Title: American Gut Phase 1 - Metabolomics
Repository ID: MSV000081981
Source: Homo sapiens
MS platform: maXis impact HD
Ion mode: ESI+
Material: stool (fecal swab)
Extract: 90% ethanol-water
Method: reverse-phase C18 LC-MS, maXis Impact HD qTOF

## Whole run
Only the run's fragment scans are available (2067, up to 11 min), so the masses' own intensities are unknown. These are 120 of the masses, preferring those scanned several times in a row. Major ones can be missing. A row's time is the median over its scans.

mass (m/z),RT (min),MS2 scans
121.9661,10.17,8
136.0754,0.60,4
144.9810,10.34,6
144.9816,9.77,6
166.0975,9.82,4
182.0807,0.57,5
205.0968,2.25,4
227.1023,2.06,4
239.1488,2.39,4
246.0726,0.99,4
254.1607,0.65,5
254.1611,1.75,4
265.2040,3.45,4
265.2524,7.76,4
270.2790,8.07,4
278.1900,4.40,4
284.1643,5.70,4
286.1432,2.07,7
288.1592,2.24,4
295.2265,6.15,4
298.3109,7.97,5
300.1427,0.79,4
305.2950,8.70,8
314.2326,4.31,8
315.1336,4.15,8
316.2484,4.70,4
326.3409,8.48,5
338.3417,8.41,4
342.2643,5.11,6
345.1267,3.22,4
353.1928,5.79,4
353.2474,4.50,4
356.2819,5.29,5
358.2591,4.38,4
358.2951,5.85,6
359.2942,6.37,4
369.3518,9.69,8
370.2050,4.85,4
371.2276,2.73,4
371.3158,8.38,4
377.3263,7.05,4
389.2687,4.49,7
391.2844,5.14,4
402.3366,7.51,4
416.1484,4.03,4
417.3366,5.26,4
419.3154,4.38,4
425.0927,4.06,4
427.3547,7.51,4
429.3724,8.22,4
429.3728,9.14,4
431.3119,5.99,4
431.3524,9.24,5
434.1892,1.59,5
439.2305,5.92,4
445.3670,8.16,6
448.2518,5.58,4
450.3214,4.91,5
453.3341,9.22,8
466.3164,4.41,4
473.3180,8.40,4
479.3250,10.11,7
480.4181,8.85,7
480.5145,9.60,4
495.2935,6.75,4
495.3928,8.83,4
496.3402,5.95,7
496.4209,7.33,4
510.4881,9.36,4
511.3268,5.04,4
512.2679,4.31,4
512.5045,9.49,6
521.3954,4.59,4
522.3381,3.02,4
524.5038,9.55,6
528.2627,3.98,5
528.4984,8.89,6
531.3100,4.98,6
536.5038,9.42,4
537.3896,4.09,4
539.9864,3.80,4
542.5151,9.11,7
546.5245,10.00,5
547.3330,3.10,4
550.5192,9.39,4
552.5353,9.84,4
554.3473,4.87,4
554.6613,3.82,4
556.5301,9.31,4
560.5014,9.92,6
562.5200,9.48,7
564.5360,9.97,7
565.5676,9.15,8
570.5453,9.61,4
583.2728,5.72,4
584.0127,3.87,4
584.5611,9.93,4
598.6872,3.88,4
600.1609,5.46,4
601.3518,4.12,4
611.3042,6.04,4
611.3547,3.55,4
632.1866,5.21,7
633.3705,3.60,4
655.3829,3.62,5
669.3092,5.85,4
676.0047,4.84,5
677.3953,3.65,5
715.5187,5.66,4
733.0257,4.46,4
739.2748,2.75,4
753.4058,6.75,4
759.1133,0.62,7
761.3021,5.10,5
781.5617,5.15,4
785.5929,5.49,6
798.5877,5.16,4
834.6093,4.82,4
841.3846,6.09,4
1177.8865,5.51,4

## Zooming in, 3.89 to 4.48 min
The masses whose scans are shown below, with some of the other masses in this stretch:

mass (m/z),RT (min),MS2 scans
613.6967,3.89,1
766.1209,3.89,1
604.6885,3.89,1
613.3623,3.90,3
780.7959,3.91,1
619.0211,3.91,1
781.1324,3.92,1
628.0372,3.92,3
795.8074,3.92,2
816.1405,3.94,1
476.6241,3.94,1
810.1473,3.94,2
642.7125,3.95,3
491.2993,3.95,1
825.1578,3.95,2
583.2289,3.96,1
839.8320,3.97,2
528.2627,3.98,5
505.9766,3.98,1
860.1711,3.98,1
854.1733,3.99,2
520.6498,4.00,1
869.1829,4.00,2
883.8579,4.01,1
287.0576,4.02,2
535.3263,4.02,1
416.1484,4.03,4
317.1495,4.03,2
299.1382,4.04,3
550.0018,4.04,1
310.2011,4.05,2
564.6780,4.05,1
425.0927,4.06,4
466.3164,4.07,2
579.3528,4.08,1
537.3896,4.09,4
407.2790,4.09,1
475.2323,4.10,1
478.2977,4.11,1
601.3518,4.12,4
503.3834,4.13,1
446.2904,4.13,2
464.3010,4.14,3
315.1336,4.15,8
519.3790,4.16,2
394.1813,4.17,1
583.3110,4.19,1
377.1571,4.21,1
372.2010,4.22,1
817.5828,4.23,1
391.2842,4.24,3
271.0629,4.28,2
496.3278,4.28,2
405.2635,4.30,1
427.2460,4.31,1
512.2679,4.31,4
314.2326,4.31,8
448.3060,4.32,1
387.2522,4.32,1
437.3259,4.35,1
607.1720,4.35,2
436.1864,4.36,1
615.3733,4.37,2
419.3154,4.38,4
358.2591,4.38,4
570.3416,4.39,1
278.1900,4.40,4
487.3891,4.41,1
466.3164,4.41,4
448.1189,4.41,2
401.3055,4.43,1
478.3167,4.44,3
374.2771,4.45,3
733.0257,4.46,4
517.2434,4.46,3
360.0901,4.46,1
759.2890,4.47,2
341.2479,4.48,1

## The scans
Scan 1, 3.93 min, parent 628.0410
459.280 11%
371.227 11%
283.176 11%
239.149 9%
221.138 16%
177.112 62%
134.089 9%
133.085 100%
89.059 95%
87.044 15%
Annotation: Low-mass fragments fit 133.085 C6H13O3+, 89.059 C4H9O2+, 87.044 C4H7O2+. Often a marker: 133.085 (polyethylene glycol unit), 89.059 (polyethylene glycol unit); isomers are possible. No confident formula. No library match.

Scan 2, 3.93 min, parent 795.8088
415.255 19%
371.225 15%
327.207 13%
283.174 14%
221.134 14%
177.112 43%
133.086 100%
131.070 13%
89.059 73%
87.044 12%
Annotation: Low-mass fragments fit 133.086 C6H13O3+, 131.070 C6H11O3+, 89.059 C4H9O2+, 87.044 C4H7O2+. Often a marker: 133.086 (polyethylene glycol unit), 89.059 (polyethylene glycol unit); isomers are possible. No confident formula. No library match.

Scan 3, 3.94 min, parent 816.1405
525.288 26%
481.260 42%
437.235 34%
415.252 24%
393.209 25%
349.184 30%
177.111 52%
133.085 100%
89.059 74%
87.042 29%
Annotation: Low-mass fragments fit 89.059 C4H9O2+. Often a marker: 89.059 (polyethylene glycol unit); isomers are possible. No confident formula. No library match.

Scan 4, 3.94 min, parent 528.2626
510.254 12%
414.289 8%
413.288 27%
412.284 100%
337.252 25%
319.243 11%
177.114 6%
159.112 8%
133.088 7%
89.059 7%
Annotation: Ion formula probably C26H42NO8S+. This scan alone may not settle the call.

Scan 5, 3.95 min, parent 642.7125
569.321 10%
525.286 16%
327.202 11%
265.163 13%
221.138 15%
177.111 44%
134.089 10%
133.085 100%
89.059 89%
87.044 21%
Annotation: Low-mass fragments fit 133.085 C6H13O3+, 89.059 C4H9O2+, 87.044 C4H7O2+. Often a marker: 133.085 (polyethylene glycol unit), 89.059 (polyethylene glycol unit); isomers are possible. No confident formula. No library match.

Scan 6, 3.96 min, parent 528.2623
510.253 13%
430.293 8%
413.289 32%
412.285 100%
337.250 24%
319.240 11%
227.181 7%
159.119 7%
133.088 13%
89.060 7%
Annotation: Composition C26H42NO8S+; not identified further. Confidence 0.98. Class: Steroids and steroid derivatives.
Annotated peaks:
- 430.293 = C26H40NO4+ (loss of H2O4S)
- 412.285 = C23H42NO3S+ (loss of C3O5)
- 319.240 = C24H31+
- 227.181 = C14H27S+
- 159.119 = C9H19S+
- 133.088 = C9H11N+•
- 89.060 = C4H9O2+

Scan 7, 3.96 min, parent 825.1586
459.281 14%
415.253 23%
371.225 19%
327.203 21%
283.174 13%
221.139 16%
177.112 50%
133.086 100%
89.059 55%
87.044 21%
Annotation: Low-mass fragments fit 89.059 C4H9O2+, 87.044 C4H7O2+. Often a marker: 89.059 (polyethylene glycol unit); isomers are possible. No confident formula. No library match.

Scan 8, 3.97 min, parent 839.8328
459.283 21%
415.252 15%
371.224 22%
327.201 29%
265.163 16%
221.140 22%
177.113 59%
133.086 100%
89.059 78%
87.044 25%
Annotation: Low-mass fragments fit 133.086 C6H13O3+, 89.059 C4H9O2+, 87.044 C4H7O2+. Often a marker: 133.086 (polyethylene glycol unit), 89.059 (polyethylene glycol unit); isomers are possible. No confident formula. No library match.

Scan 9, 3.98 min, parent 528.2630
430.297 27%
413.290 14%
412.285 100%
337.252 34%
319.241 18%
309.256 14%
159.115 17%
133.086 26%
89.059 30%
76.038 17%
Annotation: Composition C26H42NO8S+; not identified further.

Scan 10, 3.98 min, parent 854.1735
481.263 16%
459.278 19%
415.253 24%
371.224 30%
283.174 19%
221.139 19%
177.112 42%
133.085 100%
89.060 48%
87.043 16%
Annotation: Low-mass fragments fit 89.060 C4H9O2+. Often a marker: 89.060 (polyethylene glycol unit); isomers are possible. No confident formula. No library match.

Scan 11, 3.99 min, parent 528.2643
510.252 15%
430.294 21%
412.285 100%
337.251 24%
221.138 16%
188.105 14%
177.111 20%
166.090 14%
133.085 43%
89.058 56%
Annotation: Composition C26H42NO8S+; not identified further.

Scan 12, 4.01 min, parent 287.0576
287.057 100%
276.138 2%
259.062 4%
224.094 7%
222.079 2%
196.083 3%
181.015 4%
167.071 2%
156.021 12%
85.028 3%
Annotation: Ion formula probably C15H12ClN2O2+. Confidence 0.53.
Annotated peaks:
- 287.057 = precursor
- 259.062 = C14H12ClN2O+ (loss of CO)
- 224.094 = C14H12N2O+•
- 222.079 = C14H10N2O+•
- 181.015 = C8H6ClN2O+ (loss of C7H6O)
- 156.021 = C7H7ClNO+ (loss of C8H5NO)
- 85.028 = C4H5O2+

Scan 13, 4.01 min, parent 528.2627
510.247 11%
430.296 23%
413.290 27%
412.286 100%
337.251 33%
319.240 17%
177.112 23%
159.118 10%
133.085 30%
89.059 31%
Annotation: Composition C26H42NO8S+; not identified further. Confidence 0.98. Class: Steroids and steroid derivatives.
Annotated peaks:
- 412.286 = C23H42NO3S+ (loss of C3O5)
- 337.251 = C24H33O+
- 319.240 = C24H31+
- 177.112 = C8H17O4+
- 133.085 = C6H13O3+
- 89.059 = C4H9O2+

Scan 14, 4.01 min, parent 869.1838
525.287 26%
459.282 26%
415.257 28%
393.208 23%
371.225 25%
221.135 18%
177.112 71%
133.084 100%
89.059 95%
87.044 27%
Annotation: Low-mass fragments fit 89.059 C4H9O2+, 87.044 C4H7O2+. Often a marker: 89.059 (polyethylene glycol unit); isomers are possible. No confident formula. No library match.

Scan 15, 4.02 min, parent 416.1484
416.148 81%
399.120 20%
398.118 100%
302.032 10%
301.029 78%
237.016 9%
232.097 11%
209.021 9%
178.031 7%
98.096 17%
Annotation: Low-mass fragments fit 98.096 C6H12N+. No confident formula. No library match.

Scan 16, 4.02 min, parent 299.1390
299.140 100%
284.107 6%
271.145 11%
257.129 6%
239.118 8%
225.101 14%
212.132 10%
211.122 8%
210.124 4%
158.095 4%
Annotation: Ion formula probably C17H19N2O3+.

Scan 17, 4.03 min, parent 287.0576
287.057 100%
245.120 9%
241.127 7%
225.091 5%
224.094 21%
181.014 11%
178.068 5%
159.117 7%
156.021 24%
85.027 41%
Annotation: No confident formula. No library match.

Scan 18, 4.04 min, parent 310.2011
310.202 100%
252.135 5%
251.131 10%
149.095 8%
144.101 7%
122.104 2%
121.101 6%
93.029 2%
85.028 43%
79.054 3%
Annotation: Likely formula C17H27NO4 ([M+H]+, ion C17H28NO4+). Confidence 0.82. Class: Fatty Acyls.
Annotated peaks:
- 310.202 = precursor
- 252.135 = C14H20O4+•
- 149.095 = C10H13O+ (loss of C7H15NO3)
- 144.101 = C7H14NO2+ (loss of C10H14O2)
- 121.101 = C9H13+ (loss of C8H15NO4)
- 85.028 = C4H5O2+
- 79.054 = C6H7+

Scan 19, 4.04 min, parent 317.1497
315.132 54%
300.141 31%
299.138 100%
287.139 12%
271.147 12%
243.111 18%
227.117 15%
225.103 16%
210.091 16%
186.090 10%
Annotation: Likely formula C17H20N2O4 ([M+H]+, ion C17H21N2O4+). Confidence 0.79.
Annotated peaks:
- 299.138 = C17H19N2O3+ (loss of H2O)
- 287.139 = C16H19N2O3+ (loss of CH2O)
- 227.117 = C14H15N2O+ (loss of C3H6O3)
- 210.091 = C14H12NO+ (loss of C3H9NO3)
- 186.090 = C12H12NO+ (loss of C5H9NO3)

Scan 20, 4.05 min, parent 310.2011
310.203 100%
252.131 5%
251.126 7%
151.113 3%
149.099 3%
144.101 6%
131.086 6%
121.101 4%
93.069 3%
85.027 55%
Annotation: Level 3: CAR 10:3 | C17H27NO4 | [M+H]+. The chain is known only by its carbons and double bonds.
Annotated peaks:
- 310.203 = precursor
- 251.126 = C14H19O4+ (loss of C3H9N)
- 144.101 = C7H14NO2+ (loss of C10H14O2)
- 131.086 = C10H11+ (loss of C7H17NO4)
- 121.101 = C9H13+ (loss of C8H15NO4)
- 93.069 = C7H9+
- 85.027 = C4H5O2+

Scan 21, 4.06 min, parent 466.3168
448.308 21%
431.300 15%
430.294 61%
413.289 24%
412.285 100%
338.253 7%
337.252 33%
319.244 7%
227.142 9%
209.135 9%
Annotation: glycocholic acid, C26H43NO6, [M+H]+, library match (level 2). SMILES CC(CCC(=O)NCC(=O)O)C1CCC2C3C(O)CC4CC(O)CCC4(C)C3CC(O)C12C Regioisomers cannot be ruled out by MS2. Compound class: Lipids and lipid-like molecules > Steroids and steroid derivatives.
Annotated peaks:
- 430.294 = C26H40NO4+ (loss of 2 H2O)
- 337.252 = C24H33O+
- 227.142 = C16H19O+

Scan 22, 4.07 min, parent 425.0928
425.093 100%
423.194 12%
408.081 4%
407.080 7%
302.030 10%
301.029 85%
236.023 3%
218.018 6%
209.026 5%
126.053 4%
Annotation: Ion C15H12F3N8O4+; neutral C15H11F3N8O4, RDBE 13; structure open.
Annotated peaks:
- 425.093 = precursor
- 407.080 = C15H10F3N8O3+ (loss of H2O)
- 301.029 = C11H6F3N3O4+•

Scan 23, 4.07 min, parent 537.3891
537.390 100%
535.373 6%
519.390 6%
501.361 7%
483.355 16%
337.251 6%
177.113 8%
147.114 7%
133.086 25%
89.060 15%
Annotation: Tentatively Lys-CA, CC(CCC(=O)NC(CCCCN)C(=O)O)C1CCC2C3C(O)CC4CC(O)CCC4(C)C3CC(O)C12C or a related isomer (C30H52N2O6, [M+H]+).

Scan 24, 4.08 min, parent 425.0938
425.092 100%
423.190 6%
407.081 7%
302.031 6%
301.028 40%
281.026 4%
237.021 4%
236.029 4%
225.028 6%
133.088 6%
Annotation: Precursor ion composition C15H12F3N8O4+; no structure assigned.
Annotated peaks:
- 425.092 = precursor
- 407.081 = C15H10F3N8O3+ (loss of H2O)
- 237.021 = C9H3F2N4O2+ (loss of C6H9FN4O2)

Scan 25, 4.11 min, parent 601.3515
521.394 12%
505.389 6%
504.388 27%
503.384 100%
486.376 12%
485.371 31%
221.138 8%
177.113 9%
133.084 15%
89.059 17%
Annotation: Likely formula C30H52N2O8S ([M+H]+, ion C30H53N2O8S+). Confidence 0.95. Class: Steroids and steroid derivatives.
Annotated peaks:
- 521.394 = C30H53N2O5+ (loss of SO3)
- 503.384 = C30H51N2O4+ (loss of H2O4S)

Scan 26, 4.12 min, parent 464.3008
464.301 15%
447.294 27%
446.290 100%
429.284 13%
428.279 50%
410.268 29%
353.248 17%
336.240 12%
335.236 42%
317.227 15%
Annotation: Likely formula C26H41NO6 ([M+H]+, ion C26H42NO6+). Confidence 0.96. Class: Steroids and steroid derivatives.
Candidates for C26H41NO6 [M+H]+, with the chance of each:
- 7-oxo-glycodeoxycholate, CC(CCC(=O)NCC(=O)O)C1CCC2C3C(=O)CC4CC(O)CCC4(C)C3CC(O)C12C: 0.44
- something else: 0.56
Annotated peaks:
- 464.301 = precursor
- 446.290 = C26H40NO5+ (loss of H2O)
- 428.279 = C26H38NO4+ (loss of 2 H2O)
- 410.268 = C26H36NO3+ (loss of 3 H2O)
- 335.236 = C24H31O+

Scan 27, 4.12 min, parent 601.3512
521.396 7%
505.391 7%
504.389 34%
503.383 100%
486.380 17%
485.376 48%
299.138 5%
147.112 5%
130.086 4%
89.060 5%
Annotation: Likely formula C30H52N2O8S ([M+H]+, ion C30H53N2O8S+). Confidence 0.97. Class: Steroids and steroid derivatives.
Annotated peaks:
- 503.383 = C30H51N2O4+ (loss of H2O4S)
- 485.376 = C27H53N2O3S+ (loss of C3O5)
- 299.138 = C17H19N2O3+
- 147.112 = C6H15N2O2+
- 130.086 = C6H12NO2+

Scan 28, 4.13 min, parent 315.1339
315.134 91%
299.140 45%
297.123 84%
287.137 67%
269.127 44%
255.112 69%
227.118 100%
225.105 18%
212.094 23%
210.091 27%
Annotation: Likely formula C17H18N2O4 ([M+H]+, ion C17H19N2O4+). Confidence 0.91.
Candidates for C17H18N2O4 [M+H]+, with the chance of each:
- C=CC1=C(C)C(=O)NC1=Cc1[nH]c(C=O)c(CCC(=O)O)c1C: 0.18
- C=CC1=C(C)C(=Cc2[nH]c(C=O)c(CCC(=O)O)c2C)NC1=O: 0.09
- something else: 0.73
Annotated peaks:
- 315.134 = precursor
- 297.123 = C17H17N2O3+ (loss of H2O)
- 287.137 = C16H19N2O3+ (loss of CO)
- 269.127 = C16H17N2O2+ (loss of CH2O2)
- 255.112 = C15H15N2O2+ (loss of C2H4O2)
- 227.118 = C14H15N2O+ (loss of C3H4O3)
- 212.094 = C13H12N2O+•
- 210.091 = C14H12NO+ (loss of C3H7NO3)

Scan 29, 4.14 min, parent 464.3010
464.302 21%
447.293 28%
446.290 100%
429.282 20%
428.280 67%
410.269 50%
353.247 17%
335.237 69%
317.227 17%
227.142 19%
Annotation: Likely formula C26H41NO6 ([M+H]+, ion C26H42NO6+). Confidence 0.96. Class: Steroids and steroid derivatives.
Candidates for C26H41NO6 [M+H]+, with the chance of each:
- 7-oxo-glycodeoxycholate, CC(CCC(=O)NCC(=O)O)C1CCC2C3C(=O)CC4CC(O)CCC4(C)C3CC(O)C12C: 0.44
- something else: 0.56
Annotated peaks:
- 464.302 = precursor
- 446.290 = C26H40NO5+ (loss of H2O)
- 410.269 = C26H36NO3+ (loss of 3 H2O)
- 353.247 = C24H33O2+
- 335.237 = C24H31O+
- 227.142 = C16H19O+

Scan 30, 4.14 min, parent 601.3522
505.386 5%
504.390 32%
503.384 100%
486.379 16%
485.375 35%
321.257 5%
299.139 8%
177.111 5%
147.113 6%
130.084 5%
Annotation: Likely formula C30H52N2O8S ([M+H]+, ion C30H53N2O8S+). Confidence 0.96. Class: Steroids and steroid derivatives.
Annotated peaks:
- 503.384 = C30H51N2O4+ (loss of H2O4S)
- 485.375 = C27H53N2O3S+ (loss of C3O5)
- 147.113 = C6H15N2O2+

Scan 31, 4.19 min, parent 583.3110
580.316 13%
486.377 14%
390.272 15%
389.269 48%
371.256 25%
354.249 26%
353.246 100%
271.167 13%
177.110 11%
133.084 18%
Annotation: Composition C30H47O11+; not identified further.

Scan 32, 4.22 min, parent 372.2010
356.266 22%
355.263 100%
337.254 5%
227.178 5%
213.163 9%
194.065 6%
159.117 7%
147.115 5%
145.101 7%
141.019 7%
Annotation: Ion formula probably C18H30NO7+. Another ion of the same compound would help confirm this. Much of the strong signal is not assigned to this ion.

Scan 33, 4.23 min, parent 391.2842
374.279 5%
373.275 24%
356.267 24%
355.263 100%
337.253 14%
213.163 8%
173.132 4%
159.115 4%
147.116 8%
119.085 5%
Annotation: Composition C24H39O4+; not identified further. Confidence 1.00. Class: Steroids and steroid derivatives.
Annotated peaks:
- 355.263 = C24H35O2+ (loss of 2 H2O)
- 213.163 = C16H21+ (loss of C8H18O4)
- 147.116 = C11H15+
- 119.085 = C9H11+

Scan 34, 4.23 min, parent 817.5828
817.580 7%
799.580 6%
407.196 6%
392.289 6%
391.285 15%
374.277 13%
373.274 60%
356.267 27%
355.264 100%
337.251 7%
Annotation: Composition C48H81O10+; not identified further. This scan alone may not settle the call.

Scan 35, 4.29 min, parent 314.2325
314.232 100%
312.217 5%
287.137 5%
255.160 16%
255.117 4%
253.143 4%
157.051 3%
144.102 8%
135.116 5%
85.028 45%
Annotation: Composition C17H32NO4+; not identified further. Confidence 0.98. Class: Fatty Acyls.
Annotated peaks:
- 314.232 = precursor
- 144.102 = C7H14NO2+ (loss of C10H18O2)
- 135.116 = C10H15+ (loss of C7H17NO4)
- 85.028 = C4H5O2+

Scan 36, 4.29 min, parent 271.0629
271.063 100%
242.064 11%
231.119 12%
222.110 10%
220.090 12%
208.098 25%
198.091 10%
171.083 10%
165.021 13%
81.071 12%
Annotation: Ion formula probably C15H12ClN2O+.

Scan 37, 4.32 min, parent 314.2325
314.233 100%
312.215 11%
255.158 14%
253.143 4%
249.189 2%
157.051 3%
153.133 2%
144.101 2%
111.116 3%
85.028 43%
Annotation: acylcarnitine; CAR 10:1; C17H31NO4; [M+H]+. The chain is known only by its carbons and double bonds.
Annotated peaks:
- 314.233 = precursor
- 255.158 = C14H23O4+ (loss of C3H9N)
- 144.101 = C7H14NO2+ (loss of C10H18O2)
- 111.116 = C8H15+
- 85.028 = C4H5O2+

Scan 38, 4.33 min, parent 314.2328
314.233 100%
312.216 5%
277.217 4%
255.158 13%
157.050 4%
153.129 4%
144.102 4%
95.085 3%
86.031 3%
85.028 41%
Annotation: [M+H]+ of CAR 10:1, C17H31NO4 (rule-based lipid annotation). Double-bond position and branching are not determined.
Annotated peaks:
- 314.233 = precursor
- 255.158 = C14H23O4+ (loss of C3H9N)
- 95.085 = C7H11+
- 85.028 = C4H5O2+

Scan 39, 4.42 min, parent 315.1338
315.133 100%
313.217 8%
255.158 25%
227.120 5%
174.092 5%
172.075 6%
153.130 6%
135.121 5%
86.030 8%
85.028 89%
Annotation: Ion formula probably C17H19N2O4+. Confidence 0.81.
Annotated peaks:
- 315.133 = precursor
- 172.075 = C11H10NO+ (loss of C6H9NO3)
- 85.028 = C4H5O2+

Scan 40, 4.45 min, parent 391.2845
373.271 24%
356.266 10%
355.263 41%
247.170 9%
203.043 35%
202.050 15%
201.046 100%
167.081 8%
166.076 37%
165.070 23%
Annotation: Composition C24H39O4+; not identified further. This scan alone may not settle the call. Much of the strong signal is not assigned to this ion.

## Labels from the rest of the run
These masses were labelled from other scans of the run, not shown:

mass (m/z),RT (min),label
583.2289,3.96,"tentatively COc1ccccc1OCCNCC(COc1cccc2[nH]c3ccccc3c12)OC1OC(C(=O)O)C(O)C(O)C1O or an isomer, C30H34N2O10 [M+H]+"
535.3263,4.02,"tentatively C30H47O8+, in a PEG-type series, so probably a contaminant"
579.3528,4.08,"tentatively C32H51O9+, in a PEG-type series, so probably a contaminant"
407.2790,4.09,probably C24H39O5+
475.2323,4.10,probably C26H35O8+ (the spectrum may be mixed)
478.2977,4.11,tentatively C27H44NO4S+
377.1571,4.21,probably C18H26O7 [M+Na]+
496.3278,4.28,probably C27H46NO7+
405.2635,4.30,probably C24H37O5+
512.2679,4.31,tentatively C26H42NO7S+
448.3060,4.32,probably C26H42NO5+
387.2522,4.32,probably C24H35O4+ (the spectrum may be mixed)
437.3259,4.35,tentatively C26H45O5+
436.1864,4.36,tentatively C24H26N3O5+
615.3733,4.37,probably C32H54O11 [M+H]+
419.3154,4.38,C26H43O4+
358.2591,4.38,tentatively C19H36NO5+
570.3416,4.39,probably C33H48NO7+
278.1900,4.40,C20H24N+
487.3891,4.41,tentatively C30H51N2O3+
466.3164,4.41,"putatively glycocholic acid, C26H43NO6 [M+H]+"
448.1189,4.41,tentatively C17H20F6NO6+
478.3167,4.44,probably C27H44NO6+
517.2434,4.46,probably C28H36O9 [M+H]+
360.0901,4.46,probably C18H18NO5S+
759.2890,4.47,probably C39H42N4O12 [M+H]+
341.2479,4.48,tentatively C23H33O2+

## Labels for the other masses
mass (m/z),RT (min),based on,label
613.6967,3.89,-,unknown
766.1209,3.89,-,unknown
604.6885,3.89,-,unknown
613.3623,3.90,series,"likely an ethoxylated polymer, in a series 44.026 Da apart in neutral mass"
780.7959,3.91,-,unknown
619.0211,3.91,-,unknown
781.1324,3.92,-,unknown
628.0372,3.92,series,"likely an ethoxylated polymer, in a series 44.026 Da apart in neutral mass"
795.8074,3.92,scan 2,unknown
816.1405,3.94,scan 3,unknown
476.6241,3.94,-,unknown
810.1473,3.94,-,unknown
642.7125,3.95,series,"likely an ethoxylated polymer, in a series 44.026 Da apart in neutral mass"
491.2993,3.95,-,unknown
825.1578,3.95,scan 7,unknown
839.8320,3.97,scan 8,unknown
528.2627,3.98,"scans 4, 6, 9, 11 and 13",tentatively C26H42NO8S+
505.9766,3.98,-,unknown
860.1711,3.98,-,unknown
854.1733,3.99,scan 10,unknown
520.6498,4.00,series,"likely an ethoxylated polymer, in a series 44.026 Da apart in neutral mass"
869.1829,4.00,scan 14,unknown
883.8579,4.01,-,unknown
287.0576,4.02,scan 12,tentatively C15H12ClN2O2+
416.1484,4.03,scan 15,unknown
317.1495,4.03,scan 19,probably C17H20N2O4 [M+H]+
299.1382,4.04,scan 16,tentatively C17H19N2O3+
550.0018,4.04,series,"likely an ethoxylated polymer, in a series 44.026 Da apart in neutral mass"
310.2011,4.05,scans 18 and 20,"CAR 10:3, C17H27NO4 [M+H]+"
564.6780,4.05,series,"likely an ethoxylated polymer, in a series 44.026 Da apart in neutral mass"
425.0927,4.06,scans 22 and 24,C15H12F3N8O4+
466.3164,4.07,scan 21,"putatively glycocholic acid, C26H43NO6 [M+H]+"
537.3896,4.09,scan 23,"tentatively Lys-CA or an isomer, C30H52N2O6 [M+H]+"
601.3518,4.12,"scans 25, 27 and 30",probably C30H52N2O8S [M+H]+
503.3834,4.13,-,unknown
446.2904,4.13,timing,probably [M+H-H2O]+ of the molecule that gives 464.3010 (C26H41NO6)
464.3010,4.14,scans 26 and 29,probably C26H41NO6 [M+H]+
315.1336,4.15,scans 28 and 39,probably C17H18N2O4 [M+H]+
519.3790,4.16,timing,probably [M+H-H2O]+ of the molecule that gives 537.3896 (tentatively Lys-CA or an isomer)
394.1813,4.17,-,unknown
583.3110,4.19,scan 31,probably C30H47O11+
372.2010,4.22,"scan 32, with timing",probably [M+NH4]+ of the molecule that gives 377.1571 (C18H26O7)
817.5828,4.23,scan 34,probably C48H81O10+
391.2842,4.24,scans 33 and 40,C24H39O4+
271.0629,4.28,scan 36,tentatively C15H12ClN2O+
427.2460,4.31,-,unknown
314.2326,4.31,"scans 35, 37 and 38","CAR 10:1, C17H31NO4 [M+H]+"
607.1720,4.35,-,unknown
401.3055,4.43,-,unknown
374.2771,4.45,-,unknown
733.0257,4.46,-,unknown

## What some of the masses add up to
- At 4.09 min, 2 masses probably come from one molecule, tentatively Lys-CA or an isomer (C30H52N2O6): 537.3896 [M+H]+ and 519.3790 [M+H-H2O]+.
- At 4.14 min, 2 masses probably come from one molecule, C26H41NO6: 464.3010 [M+H]+ and 446.2904 [M+H-H2O]+.
- At 4.21 min, 2 masses probably come from one molecule, C18H26O7: 377.1571 [M+Na]+ and 372.2010 [M+NH4]+.